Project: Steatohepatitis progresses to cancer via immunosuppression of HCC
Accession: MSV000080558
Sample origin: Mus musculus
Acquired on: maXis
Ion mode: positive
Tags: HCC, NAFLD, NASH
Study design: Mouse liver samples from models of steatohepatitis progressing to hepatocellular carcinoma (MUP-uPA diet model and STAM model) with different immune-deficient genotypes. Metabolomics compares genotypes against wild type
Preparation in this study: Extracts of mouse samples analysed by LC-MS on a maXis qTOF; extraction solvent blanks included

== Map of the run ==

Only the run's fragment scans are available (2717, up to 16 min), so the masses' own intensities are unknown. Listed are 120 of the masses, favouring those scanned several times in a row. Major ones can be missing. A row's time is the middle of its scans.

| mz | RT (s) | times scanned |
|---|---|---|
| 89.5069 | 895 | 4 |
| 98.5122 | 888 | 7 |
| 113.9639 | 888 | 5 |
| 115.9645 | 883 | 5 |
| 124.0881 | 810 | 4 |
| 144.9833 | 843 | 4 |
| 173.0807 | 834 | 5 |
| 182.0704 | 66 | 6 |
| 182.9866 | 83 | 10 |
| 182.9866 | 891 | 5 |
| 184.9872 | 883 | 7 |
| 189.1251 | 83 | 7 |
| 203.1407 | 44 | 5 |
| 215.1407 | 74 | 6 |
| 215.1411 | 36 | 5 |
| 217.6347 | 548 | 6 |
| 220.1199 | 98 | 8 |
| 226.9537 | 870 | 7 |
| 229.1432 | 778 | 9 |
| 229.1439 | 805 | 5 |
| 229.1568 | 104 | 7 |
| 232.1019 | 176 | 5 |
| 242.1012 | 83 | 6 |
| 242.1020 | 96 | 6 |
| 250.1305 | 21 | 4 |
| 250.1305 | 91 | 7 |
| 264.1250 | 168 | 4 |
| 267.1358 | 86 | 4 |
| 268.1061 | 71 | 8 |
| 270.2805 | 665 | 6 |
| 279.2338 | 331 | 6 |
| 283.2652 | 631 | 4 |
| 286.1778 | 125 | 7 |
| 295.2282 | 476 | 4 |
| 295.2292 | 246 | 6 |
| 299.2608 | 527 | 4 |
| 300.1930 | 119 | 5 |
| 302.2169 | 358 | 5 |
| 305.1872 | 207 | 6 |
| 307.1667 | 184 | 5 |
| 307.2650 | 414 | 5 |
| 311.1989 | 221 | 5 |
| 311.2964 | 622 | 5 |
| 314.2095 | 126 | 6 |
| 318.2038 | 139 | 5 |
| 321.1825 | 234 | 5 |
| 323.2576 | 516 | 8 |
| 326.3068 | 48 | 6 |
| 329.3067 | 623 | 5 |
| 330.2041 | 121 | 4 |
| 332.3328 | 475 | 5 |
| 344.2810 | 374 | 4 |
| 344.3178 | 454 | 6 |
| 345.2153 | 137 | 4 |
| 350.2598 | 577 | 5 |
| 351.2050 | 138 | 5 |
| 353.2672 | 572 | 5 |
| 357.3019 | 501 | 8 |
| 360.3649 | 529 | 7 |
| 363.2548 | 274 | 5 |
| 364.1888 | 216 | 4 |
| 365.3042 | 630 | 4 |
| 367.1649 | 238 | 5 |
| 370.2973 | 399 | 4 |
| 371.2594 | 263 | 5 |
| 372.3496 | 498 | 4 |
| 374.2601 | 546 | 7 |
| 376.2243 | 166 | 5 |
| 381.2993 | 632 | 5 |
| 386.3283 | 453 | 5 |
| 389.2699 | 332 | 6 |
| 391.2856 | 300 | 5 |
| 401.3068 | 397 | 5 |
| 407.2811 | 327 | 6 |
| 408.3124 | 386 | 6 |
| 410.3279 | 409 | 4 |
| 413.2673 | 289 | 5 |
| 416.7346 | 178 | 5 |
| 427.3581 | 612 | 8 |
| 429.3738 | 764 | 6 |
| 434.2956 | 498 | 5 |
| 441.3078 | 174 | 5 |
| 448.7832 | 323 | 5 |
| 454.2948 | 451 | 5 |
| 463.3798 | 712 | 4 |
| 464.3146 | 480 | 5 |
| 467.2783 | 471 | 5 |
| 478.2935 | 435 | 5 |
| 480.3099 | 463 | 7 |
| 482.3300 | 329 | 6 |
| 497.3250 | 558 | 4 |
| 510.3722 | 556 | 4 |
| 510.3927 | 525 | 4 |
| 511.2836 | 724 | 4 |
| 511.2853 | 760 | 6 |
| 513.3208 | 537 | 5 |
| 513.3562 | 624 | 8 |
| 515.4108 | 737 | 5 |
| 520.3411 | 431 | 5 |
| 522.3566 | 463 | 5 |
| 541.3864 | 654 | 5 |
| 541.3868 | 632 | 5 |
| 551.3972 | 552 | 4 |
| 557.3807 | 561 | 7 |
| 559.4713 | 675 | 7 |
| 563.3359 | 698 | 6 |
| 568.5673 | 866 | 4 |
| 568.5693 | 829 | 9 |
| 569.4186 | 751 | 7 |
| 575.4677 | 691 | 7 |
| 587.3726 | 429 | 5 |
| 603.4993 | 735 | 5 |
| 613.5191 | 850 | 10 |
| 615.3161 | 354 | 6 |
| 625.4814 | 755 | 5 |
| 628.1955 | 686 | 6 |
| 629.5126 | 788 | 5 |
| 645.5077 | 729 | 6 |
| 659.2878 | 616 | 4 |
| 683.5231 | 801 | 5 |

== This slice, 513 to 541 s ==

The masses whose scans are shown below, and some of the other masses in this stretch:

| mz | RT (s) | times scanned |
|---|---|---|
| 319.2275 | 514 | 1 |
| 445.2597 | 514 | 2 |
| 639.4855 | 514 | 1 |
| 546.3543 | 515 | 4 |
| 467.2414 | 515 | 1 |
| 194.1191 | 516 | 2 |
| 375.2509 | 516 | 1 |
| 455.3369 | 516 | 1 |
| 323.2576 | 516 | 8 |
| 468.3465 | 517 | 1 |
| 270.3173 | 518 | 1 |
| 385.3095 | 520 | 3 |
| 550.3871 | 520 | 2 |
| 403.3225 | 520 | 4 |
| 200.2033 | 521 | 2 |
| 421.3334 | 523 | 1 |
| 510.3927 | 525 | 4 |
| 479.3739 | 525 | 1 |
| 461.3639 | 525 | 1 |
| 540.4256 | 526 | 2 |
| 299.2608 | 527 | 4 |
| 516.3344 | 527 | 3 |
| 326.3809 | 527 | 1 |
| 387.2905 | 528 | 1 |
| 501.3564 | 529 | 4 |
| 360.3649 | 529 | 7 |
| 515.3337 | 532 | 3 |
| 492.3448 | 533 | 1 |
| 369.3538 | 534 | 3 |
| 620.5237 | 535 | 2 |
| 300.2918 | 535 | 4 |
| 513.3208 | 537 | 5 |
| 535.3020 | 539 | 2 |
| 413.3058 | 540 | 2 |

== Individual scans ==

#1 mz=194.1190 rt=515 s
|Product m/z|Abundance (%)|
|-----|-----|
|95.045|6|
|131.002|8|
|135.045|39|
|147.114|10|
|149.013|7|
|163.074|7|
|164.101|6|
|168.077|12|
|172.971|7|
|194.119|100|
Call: Composition C11H16NO2+; not identified further. This scan alone may not settle the call.

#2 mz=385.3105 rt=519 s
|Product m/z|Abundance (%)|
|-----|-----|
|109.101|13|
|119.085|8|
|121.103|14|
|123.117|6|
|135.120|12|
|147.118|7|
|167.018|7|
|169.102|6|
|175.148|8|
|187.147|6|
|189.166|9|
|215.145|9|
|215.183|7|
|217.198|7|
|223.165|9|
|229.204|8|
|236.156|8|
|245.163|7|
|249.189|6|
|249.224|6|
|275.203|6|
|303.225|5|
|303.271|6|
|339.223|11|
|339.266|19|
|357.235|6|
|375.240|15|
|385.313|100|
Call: Ion formula probably C26H41O2+.

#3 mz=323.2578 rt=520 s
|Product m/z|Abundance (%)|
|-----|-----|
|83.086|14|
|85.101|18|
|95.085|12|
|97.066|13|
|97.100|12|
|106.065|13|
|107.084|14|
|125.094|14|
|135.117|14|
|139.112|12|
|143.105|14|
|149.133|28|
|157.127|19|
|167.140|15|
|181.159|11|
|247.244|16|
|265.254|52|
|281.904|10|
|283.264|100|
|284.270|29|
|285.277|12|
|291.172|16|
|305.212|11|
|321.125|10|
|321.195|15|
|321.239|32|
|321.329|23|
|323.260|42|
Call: Ion formula probably C20H35O3+. This scan alone may not settle the call.
Peak assignments: 83.086 C6H11+; 85.101 C6H13+; 95.085 C7H11+; 97.066 C6H9O+; 135.117 C10H15+; 139.112 C9H15O+; 149.133 C11H17+; 181.159 C12H21O+; 247.244 C18H31+ (C2H4O3 lost); 265.254 C18H33O+ (C2H2O2 lost); 323.260 C20H35O3+ (precursor)

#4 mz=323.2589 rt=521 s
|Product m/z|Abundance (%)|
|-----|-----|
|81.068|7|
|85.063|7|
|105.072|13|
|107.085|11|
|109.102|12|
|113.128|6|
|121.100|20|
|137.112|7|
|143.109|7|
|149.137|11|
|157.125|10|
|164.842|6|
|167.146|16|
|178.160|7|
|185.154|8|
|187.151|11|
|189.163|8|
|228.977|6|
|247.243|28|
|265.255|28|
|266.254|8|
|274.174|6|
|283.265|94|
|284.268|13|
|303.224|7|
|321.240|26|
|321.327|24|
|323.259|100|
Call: Ion formula probably C20H35O3+.
Peak assignments: 107.085 C8H11+; 109.102 C8H13+; 121.100 C9H13+; 143.109 C8H15O2+; 185.154 C11H21O2+; 189.163 C14H21+; 247.243 C18H31+ (C2H4O3 lost); 265.255 C18H33O+ (C2H2O2 lost); 323.259 C20H35O3+ (precursor)

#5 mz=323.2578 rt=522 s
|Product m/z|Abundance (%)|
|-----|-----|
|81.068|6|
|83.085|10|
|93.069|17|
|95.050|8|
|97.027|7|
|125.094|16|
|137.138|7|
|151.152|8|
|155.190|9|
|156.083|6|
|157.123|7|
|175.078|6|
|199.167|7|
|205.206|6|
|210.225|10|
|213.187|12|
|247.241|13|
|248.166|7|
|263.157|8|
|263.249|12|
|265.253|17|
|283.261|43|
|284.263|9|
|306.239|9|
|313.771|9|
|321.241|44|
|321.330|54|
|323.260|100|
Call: Ion formula probably C20H35O3+. This scan alone may not settle the call.

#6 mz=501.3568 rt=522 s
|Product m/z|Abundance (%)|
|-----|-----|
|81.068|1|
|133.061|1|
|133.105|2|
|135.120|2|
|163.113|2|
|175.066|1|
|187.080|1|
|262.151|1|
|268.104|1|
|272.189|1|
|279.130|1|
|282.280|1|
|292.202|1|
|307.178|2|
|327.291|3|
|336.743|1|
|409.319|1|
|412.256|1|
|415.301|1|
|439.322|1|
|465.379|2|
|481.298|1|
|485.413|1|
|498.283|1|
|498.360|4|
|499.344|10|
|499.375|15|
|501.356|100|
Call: Composition C29H50NaO5+; not identified further. Another ion of the same compound would help confirm this.

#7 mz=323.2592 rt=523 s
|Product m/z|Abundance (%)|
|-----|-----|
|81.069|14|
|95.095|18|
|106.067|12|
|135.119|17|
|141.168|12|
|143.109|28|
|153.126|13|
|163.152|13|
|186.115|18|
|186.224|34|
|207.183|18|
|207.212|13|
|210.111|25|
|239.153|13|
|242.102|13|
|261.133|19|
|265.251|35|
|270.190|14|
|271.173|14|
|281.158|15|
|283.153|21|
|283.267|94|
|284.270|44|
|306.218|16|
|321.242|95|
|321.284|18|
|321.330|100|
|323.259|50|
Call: Ion formula probably C20H35O3+. Much of the strong signal is not assigned to this ion.

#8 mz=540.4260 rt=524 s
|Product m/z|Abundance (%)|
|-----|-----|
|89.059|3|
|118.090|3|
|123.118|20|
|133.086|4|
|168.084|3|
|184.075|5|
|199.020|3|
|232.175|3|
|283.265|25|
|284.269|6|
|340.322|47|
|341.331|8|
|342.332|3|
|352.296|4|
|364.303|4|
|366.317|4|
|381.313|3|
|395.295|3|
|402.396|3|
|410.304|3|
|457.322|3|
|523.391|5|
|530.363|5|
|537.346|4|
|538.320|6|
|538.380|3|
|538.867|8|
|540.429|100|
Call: Ion formula probably C31H58NO6+. This scan alone may not settle the call.
Peak assignments: 123.118 C9H15+; 184.075 C12H10NO+; 283.265 C18H35O2+; 340.322 C21H42NO2+; 402.396 C24H52NO3+; 540.429 C31H58NO6+ (precursor)

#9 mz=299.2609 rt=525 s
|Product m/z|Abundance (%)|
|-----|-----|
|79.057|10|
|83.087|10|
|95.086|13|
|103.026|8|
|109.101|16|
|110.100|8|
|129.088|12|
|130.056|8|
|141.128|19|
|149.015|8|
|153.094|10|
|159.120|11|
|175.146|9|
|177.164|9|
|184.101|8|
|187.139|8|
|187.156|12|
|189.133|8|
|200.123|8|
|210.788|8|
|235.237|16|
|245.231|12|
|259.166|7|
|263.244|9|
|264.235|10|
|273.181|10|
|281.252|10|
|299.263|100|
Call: Ion formula probably C18H35O3+.

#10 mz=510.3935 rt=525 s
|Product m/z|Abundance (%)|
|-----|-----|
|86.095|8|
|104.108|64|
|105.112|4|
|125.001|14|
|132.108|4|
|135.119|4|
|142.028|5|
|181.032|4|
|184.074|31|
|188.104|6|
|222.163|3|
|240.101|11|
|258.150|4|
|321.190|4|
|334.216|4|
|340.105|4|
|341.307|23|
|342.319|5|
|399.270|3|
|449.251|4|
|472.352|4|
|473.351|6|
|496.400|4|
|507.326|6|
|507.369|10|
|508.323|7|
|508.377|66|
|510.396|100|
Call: Composition C26H57NO6P+; not identified further. Class: Glycerophospholipids.
Peak assignments: 104.108 C5H14NO+; 125.001 C2H6O4P+; 135.119 C10H15+; 184.074 C5H15NO4P+; 341.307 C21H41O3+; 342.319 C24H40N+; 510.396 C26H57NO6P+ (precursor)

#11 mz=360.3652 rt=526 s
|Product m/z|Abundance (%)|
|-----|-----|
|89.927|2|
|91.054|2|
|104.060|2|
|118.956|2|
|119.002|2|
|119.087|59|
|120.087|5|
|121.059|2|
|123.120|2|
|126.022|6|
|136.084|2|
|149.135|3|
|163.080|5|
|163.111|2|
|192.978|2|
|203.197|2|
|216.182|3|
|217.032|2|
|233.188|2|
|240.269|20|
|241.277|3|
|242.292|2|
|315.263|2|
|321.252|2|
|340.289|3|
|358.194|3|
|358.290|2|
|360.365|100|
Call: Ion formula probably C25H46N+.
Peak assignments: 119.087 C9H11+; 240.269 C16H34N+; 360.365 C25H46N+ (precursor)

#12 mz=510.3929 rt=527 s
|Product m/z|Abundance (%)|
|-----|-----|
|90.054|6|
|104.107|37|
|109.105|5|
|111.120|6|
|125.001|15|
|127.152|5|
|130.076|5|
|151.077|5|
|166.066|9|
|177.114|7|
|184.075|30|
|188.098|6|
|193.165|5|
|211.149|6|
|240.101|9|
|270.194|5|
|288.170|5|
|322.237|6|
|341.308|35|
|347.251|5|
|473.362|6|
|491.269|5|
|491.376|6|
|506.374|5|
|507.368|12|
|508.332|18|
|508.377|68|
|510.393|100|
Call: Ion formula probably C26H57NO6P+. Class: Glycerophospholipids.
Peak assignments: 104.107 C5H14NO+; 125.001 C2H6O4P+; 151.077 C9H11O2+; 184.075 C5H15NO4P+; 240.101 C8H19NO5P+; 341.308 C21H41O3+; 510.393 C26H57NO6P+ (precursor)

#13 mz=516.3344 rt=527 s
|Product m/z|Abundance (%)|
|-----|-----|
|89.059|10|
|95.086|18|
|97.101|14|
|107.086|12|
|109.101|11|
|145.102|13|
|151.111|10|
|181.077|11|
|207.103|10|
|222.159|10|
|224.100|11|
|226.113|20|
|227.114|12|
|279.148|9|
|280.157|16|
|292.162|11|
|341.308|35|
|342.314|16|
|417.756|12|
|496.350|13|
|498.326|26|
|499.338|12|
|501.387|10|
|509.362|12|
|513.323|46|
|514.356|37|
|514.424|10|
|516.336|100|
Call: Precursor loses H2O to 498.326. By mass alone: 97.101 C7H13+, 95.086 C7H11+.

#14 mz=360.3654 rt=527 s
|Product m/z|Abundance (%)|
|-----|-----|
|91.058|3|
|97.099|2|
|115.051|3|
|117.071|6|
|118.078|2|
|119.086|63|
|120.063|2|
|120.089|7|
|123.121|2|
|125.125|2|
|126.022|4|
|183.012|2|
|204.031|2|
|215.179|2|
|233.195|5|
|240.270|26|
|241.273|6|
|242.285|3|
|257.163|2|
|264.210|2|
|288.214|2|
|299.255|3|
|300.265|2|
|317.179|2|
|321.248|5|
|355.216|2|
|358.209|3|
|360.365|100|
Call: Ion formula probably C25H46N+.
Peak assignments: 117.071 C9H9+; 119.086 C9H11+; 240.270 C16H34N+; 242.285 C16H36N+; 360.365 C25H46N+ (precursor)

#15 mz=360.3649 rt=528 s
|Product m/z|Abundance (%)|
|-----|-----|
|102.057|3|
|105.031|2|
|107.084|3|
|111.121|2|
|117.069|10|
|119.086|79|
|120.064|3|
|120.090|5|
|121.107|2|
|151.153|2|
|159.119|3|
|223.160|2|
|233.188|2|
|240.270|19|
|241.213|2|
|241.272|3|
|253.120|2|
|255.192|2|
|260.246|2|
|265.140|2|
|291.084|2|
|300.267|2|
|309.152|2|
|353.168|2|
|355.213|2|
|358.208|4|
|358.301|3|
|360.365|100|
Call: Ion formula probably C25H46N+. This scan alone may not settle the call.
Peak assignments: 117.069 C9H9+; 119.086 C9H11+; 240.270 C16H34N+; 360.365 C25H46N+ (precursor)

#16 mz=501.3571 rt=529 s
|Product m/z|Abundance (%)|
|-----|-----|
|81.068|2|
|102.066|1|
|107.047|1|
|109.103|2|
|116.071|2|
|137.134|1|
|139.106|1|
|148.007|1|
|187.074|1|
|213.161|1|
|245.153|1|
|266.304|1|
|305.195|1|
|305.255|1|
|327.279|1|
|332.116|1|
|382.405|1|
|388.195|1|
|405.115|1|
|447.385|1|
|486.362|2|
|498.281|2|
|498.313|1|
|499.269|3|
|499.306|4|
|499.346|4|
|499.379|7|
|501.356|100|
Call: Composition C29H50NaO5+; not identified further. Another ion of the same compound would help confirm this.

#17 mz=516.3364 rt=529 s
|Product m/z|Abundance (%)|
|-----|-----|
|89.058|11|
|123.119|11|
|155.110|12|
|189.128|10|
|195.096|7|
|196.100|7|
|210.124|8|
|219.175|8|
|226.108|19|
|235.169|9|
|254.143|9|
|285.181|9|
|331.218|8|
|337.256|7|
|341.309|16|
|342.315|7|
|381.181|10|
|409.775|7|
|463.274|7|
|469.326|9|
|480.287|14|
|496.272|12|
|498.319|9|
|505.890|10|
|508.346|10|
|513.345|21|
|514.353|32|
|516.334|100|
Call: By mass alone: 123.119 C9H15+.

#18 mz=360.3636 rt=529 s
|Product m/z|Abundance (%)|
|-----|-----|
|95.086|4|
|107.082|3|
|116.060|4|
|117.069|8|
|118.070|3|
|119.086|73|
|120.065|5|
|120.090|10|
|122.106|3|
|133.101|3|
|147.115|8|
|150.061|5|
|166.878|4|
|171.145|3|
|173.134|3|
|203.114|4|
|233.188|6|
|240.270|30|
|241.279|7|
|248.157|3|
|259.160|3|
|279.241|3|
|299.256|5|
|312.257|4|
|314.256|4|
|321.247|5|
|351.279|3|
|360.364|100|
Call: Ion formula probably C25H46N+.
Peak assignments: 95.086 C7H11+; 117.069 C9H9+; 119.086 C9H11+; 173.134 C13H17+; 240.270 C16H34N+; 360.364 C25H46N+ (precursor)

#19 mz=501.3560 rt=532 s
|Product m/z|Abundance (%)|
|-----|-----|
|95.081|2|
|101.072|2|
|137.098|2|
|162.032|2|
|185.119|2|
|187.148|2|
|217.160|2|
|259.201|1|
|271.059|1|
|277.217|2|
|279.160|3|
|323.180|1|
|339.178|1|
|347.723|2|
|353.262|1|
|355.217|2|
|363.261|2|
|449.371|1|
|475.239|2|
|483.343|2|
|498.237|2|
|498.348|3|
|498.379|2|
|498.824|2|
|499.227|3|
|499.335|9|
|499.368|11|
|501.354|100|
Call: Ion formula probably C29H50NaO5+. Another ion of the same compound would help confirm this.

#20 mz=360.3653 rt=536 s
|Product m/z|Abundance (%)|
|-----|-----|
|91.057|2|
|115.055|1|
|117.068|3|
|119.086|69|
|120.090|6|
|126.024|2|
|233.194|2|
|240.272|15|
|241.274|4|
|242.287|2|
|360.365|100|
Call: Composition C25H46N+; not identified further. This scan alone may not settle the call.
Peak assignments: 119.086 C9H11+; 240.272 C16H34N+

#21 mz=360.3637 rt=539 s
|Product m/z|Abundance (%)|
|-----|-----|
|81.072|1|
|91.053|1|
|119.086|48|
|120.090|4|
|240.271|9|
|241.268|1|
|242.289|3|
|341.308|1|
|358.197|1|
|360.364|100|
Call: Composition C25H46N+; not identified further. This scan alone may not settle the call.
Peak assignments: 119.086 C9H11+; 240.271 C16H34N+; 360.364 C25H46N+ (precursor)

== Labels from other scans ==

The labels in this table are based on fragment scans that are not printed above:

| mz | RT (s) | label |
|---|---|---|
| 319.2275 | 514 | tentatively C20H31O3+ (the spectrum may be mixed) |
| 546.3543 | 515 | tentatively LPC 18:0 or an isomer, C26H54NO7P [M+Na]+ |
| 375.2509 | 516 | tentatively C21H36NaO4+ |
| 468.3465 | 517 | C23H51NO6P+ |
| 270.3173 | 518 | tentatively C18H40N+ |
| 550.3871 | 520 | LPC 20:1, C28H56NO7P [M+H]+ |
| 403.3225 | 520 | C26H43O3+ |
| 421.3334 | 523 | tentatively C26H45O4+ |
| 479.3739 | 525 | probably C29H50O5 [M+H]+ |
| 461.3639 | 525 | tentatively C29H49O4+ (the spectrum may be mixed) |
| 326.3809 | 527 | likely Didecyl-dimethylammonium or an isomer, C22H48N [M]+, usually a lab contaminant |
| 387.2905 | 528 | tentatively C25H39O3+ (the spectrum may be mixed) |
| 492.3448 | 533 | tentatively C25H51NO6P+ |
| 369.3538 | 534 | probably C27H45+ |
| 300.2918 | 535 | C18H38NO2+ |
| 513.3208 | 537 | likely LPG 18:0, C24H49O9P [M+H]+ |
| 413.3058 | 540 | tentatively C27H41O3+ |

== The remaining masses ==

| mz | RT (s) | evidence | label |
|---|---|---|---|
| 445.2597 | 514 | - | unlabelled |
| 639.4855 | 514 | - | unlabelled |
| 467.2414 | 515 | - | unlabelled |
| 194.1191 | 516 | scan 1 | probably C11H16NO2+ |
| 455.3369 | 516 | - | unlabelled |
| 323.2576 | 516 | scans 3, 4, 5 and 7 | tentatively C20H35O3+ |
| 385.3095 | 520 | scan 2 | tentatively C26H41O2+ |
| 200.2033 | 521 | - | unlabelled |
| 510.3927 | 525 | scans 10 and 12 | C26H57NO6P+ |
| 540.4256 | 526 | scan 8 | tentatively C31H58NO6+ |
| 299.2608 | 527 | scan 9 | tentatively C18H35O3+ |
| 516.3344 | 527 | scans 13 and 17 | unlabelled |
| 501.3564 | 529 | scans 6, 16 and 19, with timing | probably [M+Na]+ of the molecule that gives 479.3739 (C29H50O5) |
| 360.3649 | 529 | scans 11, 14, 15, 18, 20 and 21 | tentatively C25H46N+ |
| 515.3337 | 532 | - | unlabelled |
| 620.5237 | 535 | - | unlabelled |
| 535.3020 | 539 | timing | probably [M+Na]+ of the molecule that gives 513.3208 (likely LPG 18:0) |

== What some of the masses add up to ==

- At 525 s, 2 masses probably come from one molecule, C29H50O5: 479.3739 [M+H]+ and 501.3564 [M+Na]+.
- At 537 s, 2 masses probably come from one molecule, likely LPG 18:0 (C24H49O9P): 513.3208 [M+H]+ and 535.3020 [M+Na]+.